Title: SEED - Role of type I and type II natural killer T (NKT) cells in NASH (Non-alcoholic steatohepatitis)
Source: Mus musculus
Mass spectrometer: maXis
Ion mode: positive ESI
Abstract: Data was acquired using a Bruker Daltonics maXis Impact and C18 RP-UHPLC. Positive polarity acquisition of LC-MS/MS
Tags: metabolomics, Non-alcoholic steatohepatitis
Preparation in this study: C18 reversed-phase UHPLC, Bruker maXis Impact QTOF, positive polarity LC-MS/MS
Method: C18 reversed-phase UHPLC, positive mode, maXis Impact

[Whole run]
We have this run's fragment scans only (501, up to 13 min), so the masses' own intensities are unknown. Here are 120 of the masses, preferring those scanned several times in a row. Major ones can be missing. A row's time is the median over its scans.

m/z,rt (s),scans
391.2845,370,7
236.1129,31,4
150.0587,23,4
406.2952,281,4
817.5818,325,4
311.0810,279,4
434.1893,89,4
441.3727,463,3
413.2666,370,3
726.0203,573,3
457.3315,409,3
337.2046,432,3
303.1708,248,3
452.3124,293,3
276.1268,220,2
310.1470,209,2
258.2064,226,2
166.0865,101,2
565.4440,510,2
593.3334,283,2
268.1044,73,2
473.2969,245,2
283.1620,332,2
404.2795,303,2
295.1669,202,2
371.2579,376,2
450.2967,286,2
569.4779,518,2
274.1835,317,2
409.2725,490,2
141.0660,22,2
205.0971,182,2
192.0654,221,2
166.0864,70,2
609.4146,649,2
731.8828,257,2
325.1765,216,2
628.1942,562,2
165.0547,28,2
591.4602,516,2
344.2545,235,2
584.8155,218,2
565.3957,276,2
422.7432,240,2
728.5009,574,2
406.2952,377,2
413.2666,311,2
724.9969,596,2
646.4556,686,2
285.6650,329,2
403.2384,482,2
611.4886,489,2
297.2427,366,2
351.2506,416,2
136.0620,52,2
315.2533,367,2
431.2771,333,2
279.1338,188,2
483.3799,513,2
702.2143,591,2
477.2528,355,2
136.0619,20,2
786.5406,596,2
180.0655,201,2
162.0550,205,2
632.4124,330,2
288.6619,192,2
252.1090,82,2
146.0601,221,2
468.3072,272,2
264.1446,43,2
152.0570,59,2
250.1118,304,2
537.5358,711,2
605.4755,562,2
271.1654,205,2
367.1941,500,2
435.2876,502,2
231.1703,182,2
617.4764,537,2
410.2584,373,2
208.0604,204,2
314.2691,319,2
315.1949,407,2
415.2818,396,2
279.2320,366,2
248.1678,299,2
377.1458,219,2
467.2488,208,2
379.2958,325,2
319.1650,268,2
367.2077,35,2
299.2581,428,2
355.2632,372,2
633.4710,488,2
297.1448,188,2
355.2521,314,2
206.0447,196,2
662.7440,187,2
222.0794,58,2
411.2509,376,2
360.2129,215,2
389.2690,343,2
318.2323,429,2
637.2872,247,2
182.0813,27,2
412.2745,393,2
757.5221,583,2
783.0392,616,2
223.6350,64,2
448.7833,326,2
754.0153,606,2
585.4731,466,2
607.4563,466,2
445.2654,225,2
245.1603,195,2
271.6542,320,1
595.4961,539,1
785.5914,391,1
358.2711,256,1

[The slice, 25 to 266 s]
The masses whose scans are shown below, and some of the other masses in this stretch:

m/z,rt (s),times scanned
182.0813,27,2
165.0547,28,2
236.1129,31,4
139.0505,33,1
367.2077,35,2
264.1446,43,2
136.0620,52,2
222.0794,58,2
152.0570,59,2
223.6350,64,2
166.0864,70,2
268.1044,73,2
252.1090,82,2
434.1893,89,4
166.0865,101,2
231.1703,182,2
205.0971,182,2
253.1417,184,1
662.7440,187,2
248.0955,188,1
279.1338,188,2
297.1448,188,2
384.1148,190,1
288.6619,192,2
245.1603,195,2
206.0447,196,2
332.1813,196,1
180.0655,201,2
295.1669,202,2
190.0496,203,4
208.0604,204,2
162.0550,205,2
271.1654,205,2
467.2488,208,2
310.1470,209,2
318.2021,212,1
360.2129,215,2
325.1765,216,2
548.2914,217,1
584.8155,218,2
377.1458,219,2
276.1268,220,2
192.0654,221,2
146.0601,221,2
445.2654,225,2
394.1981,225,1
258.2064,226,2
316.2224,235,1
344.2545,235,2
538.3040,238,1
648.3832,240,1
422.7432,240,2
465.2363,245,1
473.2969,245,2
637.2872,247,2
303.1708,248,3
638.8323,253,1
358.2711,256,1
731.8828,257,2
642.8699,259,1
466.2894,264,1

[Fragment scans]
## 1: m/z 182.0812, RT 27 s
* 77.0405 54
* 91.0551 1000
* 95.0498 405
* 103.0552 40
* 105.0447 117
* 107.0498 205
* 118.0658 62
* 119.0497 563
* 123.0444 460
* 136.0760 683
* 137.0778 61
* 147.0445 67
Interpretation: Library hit: Tyrosine; C9H11NO3; [M+H]+; NC(Cc1ccc(O)cc1)C(=O)O. Belongs to Organic acids and derivatives > Carboxylic acids and derivatives.
Peak formulas, by exact mass:
91.0551 = C7H7+ benzyl/tropylium
95.0498 = C6H7O+ (*c1ccc(O)cc1)
103.0552 = C8H7+ (loss of CH5NO3)
107.0498 = C7H7O+ hydroxybenzyl
118.0658 = C8H8N+ (loss of CH2O2 + H2O)
119.0497 = C8H7O+ (loss of CH5NO2)
123.0444 = C7H7O2+ (loss of C2H5NO)
136.0760 = C8H10NO+ tyrosine immonium
147.0445 = C9H7O2+ (loss of H2O + NH3)

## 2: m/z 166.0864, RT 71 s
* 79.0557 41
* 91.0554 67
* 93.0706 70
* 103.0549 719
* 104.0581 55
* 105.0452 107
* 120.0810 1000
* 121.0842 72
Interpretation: Level 2: Phenylalanine | C9H11NO2 | [M+H]+ | NC(Cc1ccccc1)C(=O)O. (Organic acids and derivatives / Carboxylic acids and derivatives).
Peak formulas, by exact mass:
91.0554 = C7H7+ benzyl/tropylium
93.0706 = C7H9+ (*Cc1ccccc1)
103.0549 = C8H7+ (loss of CH5NO2)
120.0810 = C8H10N+ phenylalanine immonium

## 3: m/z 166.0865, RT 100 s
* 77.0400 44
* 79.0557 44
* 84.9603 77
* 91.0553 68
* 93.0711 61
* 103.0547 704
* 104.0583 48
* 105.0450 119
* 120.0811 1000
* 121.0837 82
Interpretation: Phenylalanine, C9H11NO2, [M+H]+, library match (level 2). SMILES C(N)(Cc1ccccc1)C(=O)O. Class: Organic acids and derivatives > Carboxylic acids and derivatives.
Peak formulas, by exact mass:
91.0553 = C7H7+ benzyl/tropylium
103.0547 = C8H7+ (loss of CH5NO2)
120.0811 = C8H10N+ phenylalanine immonium

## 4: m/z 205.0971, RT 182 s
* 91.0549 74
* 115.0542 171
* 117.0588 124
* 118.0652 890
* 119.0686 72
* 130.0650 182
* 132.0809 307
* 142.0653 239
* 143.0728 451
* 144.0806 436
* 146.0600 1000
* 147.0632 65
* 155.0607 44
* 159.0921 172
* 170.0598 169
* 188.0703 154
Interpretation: Level 2: Tryptophan | C11H12N2O2 | [M+H]+ | NC(Cc1c[nH]c2ccccc12)C(=O)O. Compound class: Organoheterocyclic compounds / Indoles and derivatives.
Peak formulas, by exact mass:
91.0549 = C7H7+
115.0542 = C9H7+ (loss of C2H6N2O2)
118.0652 = C8H8N+ (*c1c[nH]c2ccccc12)
130.0650 = C9H8N+ indolylmethyl (quinolinium)
132.0809 = C9H10N+ (*Cc1c[nH]c2ccccc12)
142.0653 = C10H8N+ (loss of CH5NO2)
143.0728 = C10H9N+•
144.0806 = C10H10N+ (loss of CH3NO2)
146.0600 = C9H8NO+ (loss of C2H5NO)
159.0921 = C10H11N2+ tryptophan immonium
170.0598 = C11H8NO+ (loss of H2O + NH3)
188.0703 = C11H10NO2+ (loss of NH3)

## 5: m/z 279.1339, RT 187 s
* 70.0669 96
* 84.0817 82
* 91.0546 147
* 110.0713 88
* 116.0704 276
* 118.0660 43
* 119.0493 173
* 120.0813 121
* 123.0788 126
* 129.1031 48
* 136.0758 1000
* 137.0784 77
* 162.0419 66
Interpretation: [M+H]+ of C14H18N2O4. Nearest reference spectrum tyrosyl-proline, NC(Cc1ccc(O)cc1)C(=O)N1CCCC1C(=O)O; the fit is partial, so an isomer is as likely. Belongs to Organic acids and derivatives / Carboxylic acids and derivatives.
Peak formulas, by exact mass:
84.0817 = C5H10N+
91.0546 = C7H7+
116.0704 = C5H10NO2+
118.0660 = C8H8N+
119.0493 = C8H7O+
120.0813 = C8H10N+
136.0758 = C8H10NO+

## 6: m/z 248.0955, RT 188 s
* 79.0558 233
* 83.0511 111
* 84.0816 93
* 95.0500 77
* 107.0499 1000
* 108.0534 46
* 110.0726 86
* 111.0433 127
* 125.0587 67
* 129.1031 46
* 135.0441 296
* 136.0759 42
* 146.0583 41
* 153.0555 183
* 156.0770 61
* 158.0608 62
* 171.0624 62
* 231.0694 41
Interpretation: Best ion formula, uncertain: C10H18NO4S+.
Peak formulas, by exact mass:
95.0500 = C6H7O+
107.0499 = C7H7O+
111.0433 = C6H7O2+
135.0441 = C8H7O2+
153.0555 = C8H9O3+
158.0608 = C10H8NO+
231.0694 = C10H15O4S+ (loss of NH3)

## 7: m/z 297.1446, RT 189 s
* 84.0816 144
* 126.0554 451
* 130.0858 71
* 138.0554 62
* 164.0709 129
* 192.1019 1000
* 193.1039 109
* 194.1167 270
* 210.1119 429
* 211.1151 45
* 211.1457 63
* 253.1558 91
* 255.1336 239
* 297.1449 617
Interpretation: C14H21N2O5+; most likely C14H20N2O5 as [M+H]+. No structure assigned. Likely class: Carboxylic acids and derivatives.
Possible structures for C14H20N2O5 [M+H]+ (probability):
CC(=O)NC(CCCCn1cc(O)c(=O)cc1C)C(=O)O (in silico) (0.07)
CC(=O)NC(CCCCn1ccc(=O)c(O)c1C)C(=O)O (in silico) (0.05)
CC(=O)NC(CCCCNCC(=O)c1ccco1)C(=O)O (in silico) (0.04)
something else (0.84)
Peak formulas, by exact mass:
84.0816 = C5H10N+
126.0554 = C6H8NO2+
130.0858 = C6H12NO2+
138.0554 = C7H8NO2+
164.0709 = C9H10NO2+
192.1019 = C11H14NO2+
210.1119 = C11H16NO3+ (loss of C3H5NO2)
253.1558 = C13H21N2O3+ (loss of CO2)
255.1336 = C12H19N2O4+ (loss of C2H2O)
297.1449 = C14H21N2O5+ precursor

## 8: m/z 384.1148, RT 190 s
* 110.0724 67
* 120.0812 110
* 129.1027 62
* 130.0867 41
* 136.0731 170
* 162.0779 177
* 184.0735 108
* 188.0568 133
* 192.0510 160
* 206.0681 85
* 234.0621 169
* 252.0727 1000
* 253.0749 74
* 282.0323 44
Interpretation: [M+H]+ of C14H17N5O8. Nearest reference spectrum S-N6-succinyladenosine, O=C(O)CC(Nc1ncnc2c1ncn2C1OC(CO)C(O)C1O)C(=O)O; the fit is partial, so an isomer is as likely. Compound class: Purine nucleosides.
Peak formulas, by exact mass:
162.0779 = C7H8N5+
188.0568 = C8H6N5O+
206.0681 = C8H8N5O2+
252.0727 = C9H10N5O4+

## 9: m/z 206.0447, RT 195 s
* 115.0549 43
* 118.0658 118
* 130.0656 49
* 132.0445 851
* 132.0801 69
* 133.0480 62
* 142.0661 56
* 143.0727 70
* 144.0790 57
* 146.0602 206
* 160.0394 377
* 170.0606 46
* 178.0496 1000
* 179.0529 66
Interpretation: Formula C10H7NO4, ion [M+H]+. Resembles xanthurenic acid (O=C(O)c1cc(O)c2cccc(O)c2n1) but not peak for peak; possibly an isomer. (Quinolines and derivatives).
Peak formulas, by exact mass:
132.0445 = C8H6NO+ (loss of C2H2O3)
160.0394 = C9H6NO2+ (loss of CH2O2)
178.0496 = C9H8NO3+ (loss of CO)

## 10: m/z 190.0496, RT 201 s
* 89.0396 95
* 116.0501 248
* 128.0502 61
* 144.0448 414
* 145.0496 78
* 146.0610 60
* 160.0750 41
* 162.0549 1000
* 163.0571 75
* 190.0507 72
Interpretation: Tentative: Kynurenic acid (C10H7NO3, [M+H]+), O=C(O)c1cc(O)c2ccccc2n1, or a close isomer. The spectrum does not separate it from 1-oxo-1,2-dihydroisoquinoline-3-carboxylic acid (O=C(O)c1cc2ccccc2c(=O)[nH]1). Class: Quinolines and derivatives.
Peak formulas, by exact mass:
89.0396 = C7H5+
116.0501 = C8H6N+ (loss of C2H2O3)
144.0448 = C9H6NO+ (loss of CH2O2)
162.0549 = C9H8NO2+ (loss of CO)
190.0507 = C10H8NO3+ precursor

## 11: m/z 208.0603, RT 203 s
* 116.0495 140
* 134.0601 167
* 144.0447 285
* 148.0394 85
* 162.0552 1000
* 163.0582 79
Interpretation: C10H10NO4+; most likely C10H9NO4 as [M+H]+. No structure assigned. Likely class: Indoles and derivatives.
Possible structures for C10H9NO4 [M+H]+ (probability):
2-(7-hydroxy-2-oxo-1,3-dihydroindol-3-yl)acetic acid, O=C(O)CC1C(=O)Nc2c(O)cccc21 (0.14)
2-(6-hydroxy-2-oxo-1,3-dihydroindol-3-yl)acetic acid, O=C(O)CC1C(=O)Nc2cc(O)ccc21 (0.05)
2-(5-hydroxy-2-oxo-1,3-dihydroindol-3-yl)acetic acid, O=C(O)CC1C(=O)Nc2ccc(O)cc21 (in silico) (0.03)
something else (0.78)
Peak formulas, by exact mass:
116.0495 = C8H6N+ (loss of C2H4O4)
134.0601 = C8H8NO+ (loss of C2H2O3)
144.0447 = C9H6NO+ (loss of CH2O2 + H2O)
148.0394 = C8H6NO2+ (loss of C2H4O2)
162.0552 = C9H8NO2+ (loss of CH2O2)

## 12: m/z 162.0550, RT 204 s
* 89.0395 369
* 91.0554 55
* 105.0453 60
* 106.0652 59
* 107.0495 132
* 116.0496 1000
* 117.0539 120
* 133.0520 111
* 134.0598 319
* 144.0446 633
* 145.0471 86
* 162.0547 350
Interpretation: Ion formula C9H8NO2+; adduct and structure open. Likely class: Quinolines and derivatives. May be an in-source fragment.
Peak formulas, by exact mass:
89.0395 = C7H5+ (loss of C2H3NO2)
106.0652 = C7H8N+ (loss of C2O2)
107.0495 = C7H7O+ (loss of C2HNO)
116.0496 = C8H6N+ (loss of CH2O2)
133.0520 = C8H7NO+•
134.0598 = C8H8NO+ (loss of CO)
144.0446 = C9H6NO+ (loss of H2O)
162.0547 = C9H8NO2+ precursor

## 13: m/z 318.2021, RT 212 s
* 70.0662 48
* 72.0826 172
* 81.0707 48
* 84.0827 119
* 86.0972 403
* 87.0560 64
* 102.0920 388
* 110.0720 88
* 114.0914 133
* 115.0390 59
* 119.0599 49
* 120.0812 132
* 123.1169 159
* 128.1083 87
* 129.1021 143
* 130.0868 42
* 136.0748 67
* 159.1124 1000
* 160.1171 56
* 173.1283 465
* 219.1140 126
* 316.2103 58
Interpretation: Ion formula C14H28N3O5+; adduct and structure open. Another ion of the same compound would help confirm this.
Peak formulas, by exact mass:
70.0662 = C4H8N+
81.0707 = C6H9+
86.0972 = C5H12N+
87.0560 = C3H7N2O+
102.0920 = C5H12NO+
110.0720 = C5H8N3+
114.0914 = C6H12NO+
115.0390 = C5H7O3+
119.0599 = C7H7N2+
120.0812 = C8H10N+
123.1169 = C9H15+
129.1021 = C6H13N2O+
130.0868 = C6H12NO2+
159.1124 = C7H15N2O2+
173.1283 = C8H17N2O2+
219.1140 = C12H15N2O2+

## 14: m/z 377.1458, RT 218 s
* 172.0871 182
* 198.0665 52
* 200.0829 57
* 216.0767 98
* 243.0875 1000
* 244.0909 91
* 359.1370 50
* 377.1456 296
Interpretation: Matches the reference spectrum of Riboflavin. Formula C17H20N4O6, ion [M+H]+, structure Cc1cc2nc3c(=O)[nH]c(=O)nc-3n(CC(O)C(O)C(O)CO)c2cc1C. Compound class: Organoheterocyclic compounds > Pteridines and derivatives.
Peak formulas, by exact mass:
172.0871 = C10H10N3+
198.0665 = C11H8N3O+
200.0829 = C11H10N3O+
359.1370 = C17H19N4O5+ (loss of H2O)
377.1456 = C17H21N4O6+ precursor

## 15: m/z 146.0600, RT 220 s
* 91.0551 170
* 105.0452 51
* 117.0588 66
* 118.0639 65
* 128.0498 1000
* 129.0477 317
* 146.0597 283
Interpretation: Ion formula C9H8NO+; adduct and structure open. Likely class: Isoquinolines and derivatives. May be an in-source fragment.
Peak formulas, by exact mass:
91.0551 = C7H7+ (loss of C2HNO)
128.0498 = C9H6N+ (loss of H2O)
146.0597 = C9H8NO+ precursor

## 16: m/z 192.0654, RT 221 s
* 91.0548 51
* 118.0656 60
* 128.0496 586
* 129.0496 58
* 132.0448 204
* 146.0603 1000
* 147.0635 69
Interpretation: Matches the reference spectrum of (2-oxo-2,3-dihydro-1H-indol-3-yl)acetic acid. Formula C10H9NO3, ion [M+H]+, structure OC(=O)CC1C(=O)Nc2ccccc21. Could also be 2-oxo-1,2,3,4-tetrahydroquinoline-4-carboxylic acid (O=C1CC(C(=O)O)c2ccccc2N1). Compound class: Indoles and derivatives.
Peak formulas, by exact mass:
91.0548 = C7H7+
118.0656 = C8H8N+ (loss of C2H2O3)
128.0496 = C9H6N+ (loss of CH2O2 + H2O)
132.0448 = C8H6NO+ (loss of C2H4O2)
146.0603 = C9H8NO+ (loss of CH2O2)

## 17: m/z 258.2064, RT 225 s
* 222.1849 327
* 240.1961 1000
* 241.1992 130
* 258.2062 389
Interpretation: C14H28NO3+; most likely C14H27NO3 as [M+H]+. No structure assigned.
Possible structures for C14H27NO3 [M+H]+ (probability):
CC1NC(CCCCCCCC(=O)O)CCC1O (0.21)
something else (0.79)
Peak formulas, by exact mass:
222.1849 = C14H24NO+ (loss of 2 H2O)
240.1961 = C14H26NO2+ (loss of H2O)
258.2062 = C14H28NO3+ precursor

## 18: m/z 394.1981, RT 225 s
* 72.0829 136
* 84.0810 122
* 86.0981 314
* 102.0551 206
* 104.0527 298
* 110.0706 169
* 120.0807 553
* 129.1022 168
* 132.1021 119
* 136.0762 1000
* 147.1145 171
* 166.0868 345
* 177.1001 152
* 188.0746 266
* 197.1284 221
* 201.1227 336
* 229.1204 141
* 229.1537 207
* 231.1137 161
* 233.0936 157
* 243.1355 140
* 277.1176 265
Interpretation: Likely Glu-Val-Phe, CC(C)C(NC(=O)C(N)CCC(=O)O)C(=O)NC(Cc1ccccc1)C(=O)O or a close isomer (C19H27N3O6, [M+H]+).
Possible structures for C19H27N3O6 [M+H]+ (probability):
Glu-Val-Phe, CC(C)C(NC(=O)C(N)CCC(=O)O)C(=O)NC(Cc1ccccc1)C(=O)O (0.06)
Glu-Phe-Val, CC(C)C(NC(=O)C(Cc1ccccc1)NC(=O)C(N)CCC(=O)O)C(=O)O (0.04)
something else (0.90)
Peak formulas, by exact mass:
84.0810 = C5H10N+
102.0551 = C4H8NO2+
110.0706 = C5H8N3+
120.0807 = C8H10N+
129.1022 = C6H13N2O+
132.1021 = C6H14NO2+
136.0762 = C8H10NO+
166.0868 = C9H12NO2+
197.1284 = C10H17N2O2+
229.1204 = C13H15N3O+•
231.1137 = C13H15N2O2+
243.1355 = C11H19N2O4+
277.1176 = C14H17N2O4+

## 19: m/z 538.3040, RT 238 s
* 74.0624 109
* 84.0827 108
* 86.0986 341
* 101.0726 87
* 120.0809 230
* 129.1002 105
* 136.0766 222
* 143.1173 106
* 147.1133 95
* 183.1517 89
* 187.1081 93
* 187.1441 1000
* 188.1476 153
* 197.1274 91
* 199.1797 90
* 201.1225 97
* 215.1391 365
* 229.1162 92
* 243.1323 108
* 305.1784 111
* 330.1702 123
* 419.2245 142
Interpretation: Low-mass fragments fit 147.1133 C6H15N2O2+, 136.0766 C8H10NO+, 120.0809 C8H10N+. Often a marker: 136.0766 (tyrosine immonium), 120.0809 (phenylalanine immonium); isomers are possible.

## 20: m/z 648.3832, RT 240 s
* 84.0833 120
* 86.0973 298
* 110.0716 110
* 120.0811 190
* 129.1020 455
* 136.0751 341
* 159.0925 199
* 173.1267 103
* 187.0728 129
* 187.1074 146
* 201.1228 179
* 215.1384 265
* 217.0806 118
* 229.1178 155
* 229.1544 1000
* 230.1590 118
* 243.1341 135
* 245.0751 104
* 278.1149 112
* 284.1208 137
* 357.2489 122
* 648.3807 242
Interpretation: Best ion formula, uncertain: C28H58NO15+. A better scan would help confirm this. Much of the strong signal is not assigned to this ion.

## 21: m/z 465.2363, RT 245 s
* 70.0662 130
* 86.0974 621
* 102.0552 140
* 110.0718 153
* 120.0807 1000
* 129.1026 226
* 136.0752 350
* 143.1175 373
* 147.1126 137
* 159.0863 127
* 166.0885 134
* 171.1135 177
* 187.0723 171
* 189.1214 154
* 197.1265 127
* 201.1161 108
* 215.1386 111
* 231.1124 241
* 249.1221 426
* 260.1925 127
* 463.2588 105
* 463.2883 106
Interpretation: Low-mass fragments fit 171.1135 C8H15N2O2+, 147.1126 C6H15N2O2+, 129.1026 C6H13N2O+, 120.0807 C8H10N+, 102.0552 C4H8NO2+. Often a marker: 120.0807 (phenylalanine immonium); isomers are possible.

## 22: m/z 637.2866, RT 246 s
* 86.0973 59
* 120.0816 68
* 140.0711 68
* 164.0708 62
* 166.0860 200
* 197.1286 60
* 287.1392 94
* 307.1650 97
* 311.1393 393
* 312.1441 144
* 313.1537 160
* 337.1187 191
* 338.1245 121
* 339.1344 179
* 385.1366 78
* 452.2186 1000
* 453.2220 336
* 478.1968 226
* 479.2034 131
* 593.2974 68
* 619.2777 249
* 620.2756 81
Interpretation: C33H41N4O9+; most likely C33H40N4O9 as [M+H]+. No structure assigned.
Possible structures for C33H40N4O9 [M+H]+ (probability):
CC1=C(CCC(=O)O)C(=Cc2[nH]c(CC3NC(=O)C(C(O)CO)=C3C)c(C)c2CCC(=O)O)N=C1C=C1NC(=O)C(C)=C1CCO (in silico) (0.06)
Cc1c(C=O)[nH]c(Cc2[nH]c3c(c2C)C(=O)C(C(=O)O)C3c2[nH]c(CC3NC(=O)C(CO)C3C)c(C)c2CCC(=O)O)c1CCO (in silico) (0.04)
something else (0.90)
Peak formulas, by exact mass:
86.0973 = C5H12N+
120.0816 = C8H10N+
140.0711 = C7H10NO2+
164.0708 = C9H10NO2+
166.0860 = C9H12NO2+
197.1286 = C10H17N2O2+
287.1392 = C16H19N2O3+
307.1650 = C16H23N2O4+
311.1393 = C18H19N2O3+
313.1537 = C15H23NO6+•
337.1187 = C19H17N2O4+
338.1245 = C16H20NO7+
339.1344 = C19H19N2O4+
385.1366 = C15H21N4O8+
452.2186 = C25H30N3O5+
478.1968 = C26H28N3O6+
479.2034 = C23H31N2O9+
593.2974 = C32H41N4O7+ (loss of CO2)
619.2777 = C33H39N4O8+ (loss of H2O)

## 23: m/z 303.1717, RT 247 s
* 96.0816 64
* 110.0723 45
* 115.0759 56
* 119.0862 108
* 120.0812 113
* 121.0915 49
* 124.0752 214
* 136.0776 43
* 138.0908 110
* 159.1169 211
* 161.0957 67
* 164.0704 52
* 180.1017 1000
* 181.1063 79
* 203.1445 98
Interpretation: Tentative formulas, best first: C17H23N2O3+ 0.09. Low-mass fragments fit 159.1169 C12H15+, 120.0812 C8H10N+, 119.0862 C9H11+, 115.0759 C6H11O2+, 96.0816 C6H10N+.

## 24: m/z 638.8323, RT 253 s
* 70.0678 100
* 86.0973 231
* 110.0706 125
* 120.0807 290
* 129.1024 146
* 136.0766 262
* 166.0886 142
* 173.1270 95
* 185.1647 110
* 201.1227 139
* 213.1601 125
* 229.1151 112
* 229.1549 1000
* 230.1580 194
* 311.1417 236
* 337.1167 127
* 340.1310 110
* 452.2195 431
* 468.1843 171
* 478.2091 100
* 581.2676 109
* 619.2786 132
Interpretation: Low-mass fragments fit 136.0766 C8H10NO+, 129.1024 C6H13N2O+, 120.0807 C8H10N+, 86.0973 C5H12N+. Often a marker: 136.0766 (tyrosine immonium), 120.0807 (phenylalanine immonium), 86.0973 (leucine or isoleucine immonium); isomers are possible.

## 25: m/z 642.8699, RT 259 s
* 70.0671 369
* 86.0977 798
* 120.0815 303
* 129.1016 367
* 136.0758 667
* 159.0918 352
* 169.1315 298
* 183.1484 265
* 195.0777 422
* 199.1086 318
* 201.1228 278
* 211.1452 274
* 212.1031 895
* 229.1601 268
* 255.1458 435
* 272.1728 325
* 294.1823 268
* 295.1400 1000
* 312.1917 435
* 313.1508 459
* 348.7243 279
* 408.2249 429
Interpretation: Low-mass fragments fit 159.0918 C10H11N2+, 136.0758 C8H10NO+, 120.0815 C8H10N+. Often a marker: 159.0918 (tryptophan immonium), 136.0758 (tyrosine immonium), 120.0815 (phenylalanine immonium); isomers are possible.

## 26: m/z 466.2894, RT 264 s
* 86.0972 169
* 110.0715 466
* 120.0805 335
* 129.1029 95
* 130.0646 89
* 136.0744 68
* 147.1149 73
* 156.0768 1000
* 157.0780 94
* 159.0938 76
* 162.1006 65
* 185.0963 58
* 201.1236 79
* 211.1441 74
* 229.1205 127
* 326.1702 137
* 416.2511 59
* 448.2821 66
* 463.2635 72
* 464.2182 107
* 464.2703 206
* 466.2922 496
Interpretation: Low-mass fragments fit 156.0768 C6H10N3O2+, 130.0646 C9H8N+, 129.1029 C6H13N2O+, 120.0805 C8H10N+, 110.0715 C5H8N3+, 86.0972 C5H12N+. Often a marker: 120.0805 (phenylalanine immonium), 110.0715 (histidine immonium), 86.0972 (leucine or isoleucine immonium); isomers are possible.

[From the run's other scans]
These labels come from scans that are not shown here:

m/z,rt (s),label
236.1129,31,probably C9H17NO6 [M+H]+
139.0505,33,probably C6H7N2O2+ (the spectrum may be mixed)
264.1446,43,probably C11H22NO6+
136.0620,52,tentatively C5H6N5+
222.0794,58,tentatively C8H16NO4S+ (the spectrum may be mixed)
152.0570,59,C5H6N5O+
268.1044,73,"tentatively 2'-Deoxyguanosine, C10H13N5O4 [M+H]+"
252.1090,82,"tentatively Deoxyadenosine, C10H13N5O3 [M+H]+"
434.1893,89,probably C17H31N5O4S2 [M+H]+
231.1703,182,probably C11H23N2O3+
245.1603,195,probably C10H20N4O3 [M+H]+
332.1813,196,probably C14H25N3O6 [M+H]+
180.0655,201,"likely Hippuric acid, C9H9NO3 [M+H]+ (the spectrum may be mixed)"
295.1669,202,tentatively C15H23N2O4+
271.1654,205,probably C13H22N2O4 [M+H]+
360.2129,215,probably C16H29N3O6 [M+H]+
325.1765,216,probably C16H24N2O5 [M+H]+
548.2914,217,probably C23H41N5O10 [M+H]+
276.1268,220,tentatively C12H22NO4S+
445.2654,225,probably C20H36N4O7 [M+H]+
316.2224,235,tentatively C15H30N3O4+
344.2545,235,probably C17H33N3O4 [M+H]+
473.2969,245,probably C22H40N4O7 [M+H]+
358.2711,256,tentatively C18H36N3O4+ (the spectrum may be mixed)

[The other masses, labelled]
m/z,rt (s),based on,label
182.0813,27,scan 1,"putatively Tyrosine, C9H11NO3 [M+H]+"
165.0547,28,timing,probably [M+H-NH3]+ of the molecule that gives 182.0813 (putatively Tyrosine)
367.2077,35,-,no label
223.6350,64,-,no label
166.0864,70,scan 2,"putatively Phenylalanine, C9H11NO2 [M+H]+"
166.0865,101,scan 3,"putatively Phenylalanine, C9H11NO2 [M+H]+"
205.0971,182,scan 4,"putatively Tryptophan, C11H12N2O2 [M+H]+"
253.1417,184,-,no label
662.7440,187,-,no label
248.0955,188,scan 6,tentatively C10H18NO4S+
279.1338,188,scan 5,"tentatively tyrosyl-proline or an isomer, C14H18N2O4 [M+H]+"
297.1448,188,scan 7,probably C14H20N2O5 [M+H]+
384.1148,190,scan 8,"tentatively S-N6-succinyladenosine or an isomer, C14H17N5O8 [M+H]+"
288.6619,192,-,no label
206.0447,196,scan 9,"tentatively xanthurenic acid or an isomer, C10H7NO4 [M+H]+"
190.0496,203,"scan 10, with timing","tentatively Kynurenic acid or an isomer, C10H7NO3 [M+H]+, though it may just be [M+H-H2O]+ of the molecule that gives 208.0604 (C10H9NO4)"
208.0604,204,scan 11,probably C10H9NO4 [M+H]+
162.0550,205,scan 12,C9H8NO2+
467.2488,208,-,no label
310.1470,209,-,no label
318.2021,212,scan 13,probably C14H28N3O5+
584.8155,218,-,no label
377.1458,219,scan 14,"putatively Riboflavin, C17H20N4O6 [M+H]+"
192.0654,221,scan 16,"putatively (2-oxo-2,3-dihydro-1H-indol-3-yl)acetic acid or an isomer, C10H9NO3 [M+H]+"
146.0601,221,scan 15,C9H8NO+
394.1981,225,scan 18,"likely Glu-Val-Phe or an isomer, C19H27N3O6 [M+H]+"
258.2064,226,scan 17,probably C14H27NO3 [M+H]+
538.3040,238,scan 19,no label
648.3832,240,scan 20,tentatively C28H58NO15+ (the spectrum may be mixed)
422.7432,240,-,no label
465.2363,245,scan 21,no label
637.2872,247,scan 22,probably C33H40N4O9 [M+H]+
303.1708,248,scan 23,no label
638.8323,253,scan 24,no label
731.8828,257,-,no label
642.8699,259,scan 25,no label
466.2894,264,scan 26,no label

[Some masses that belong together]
- At 27 s, 2 masses probably come from one molecule, putatively Tyrosine (C9H11NO3): 182.0813 [M+H]+ and 165.0547 [M+H-NH3]+.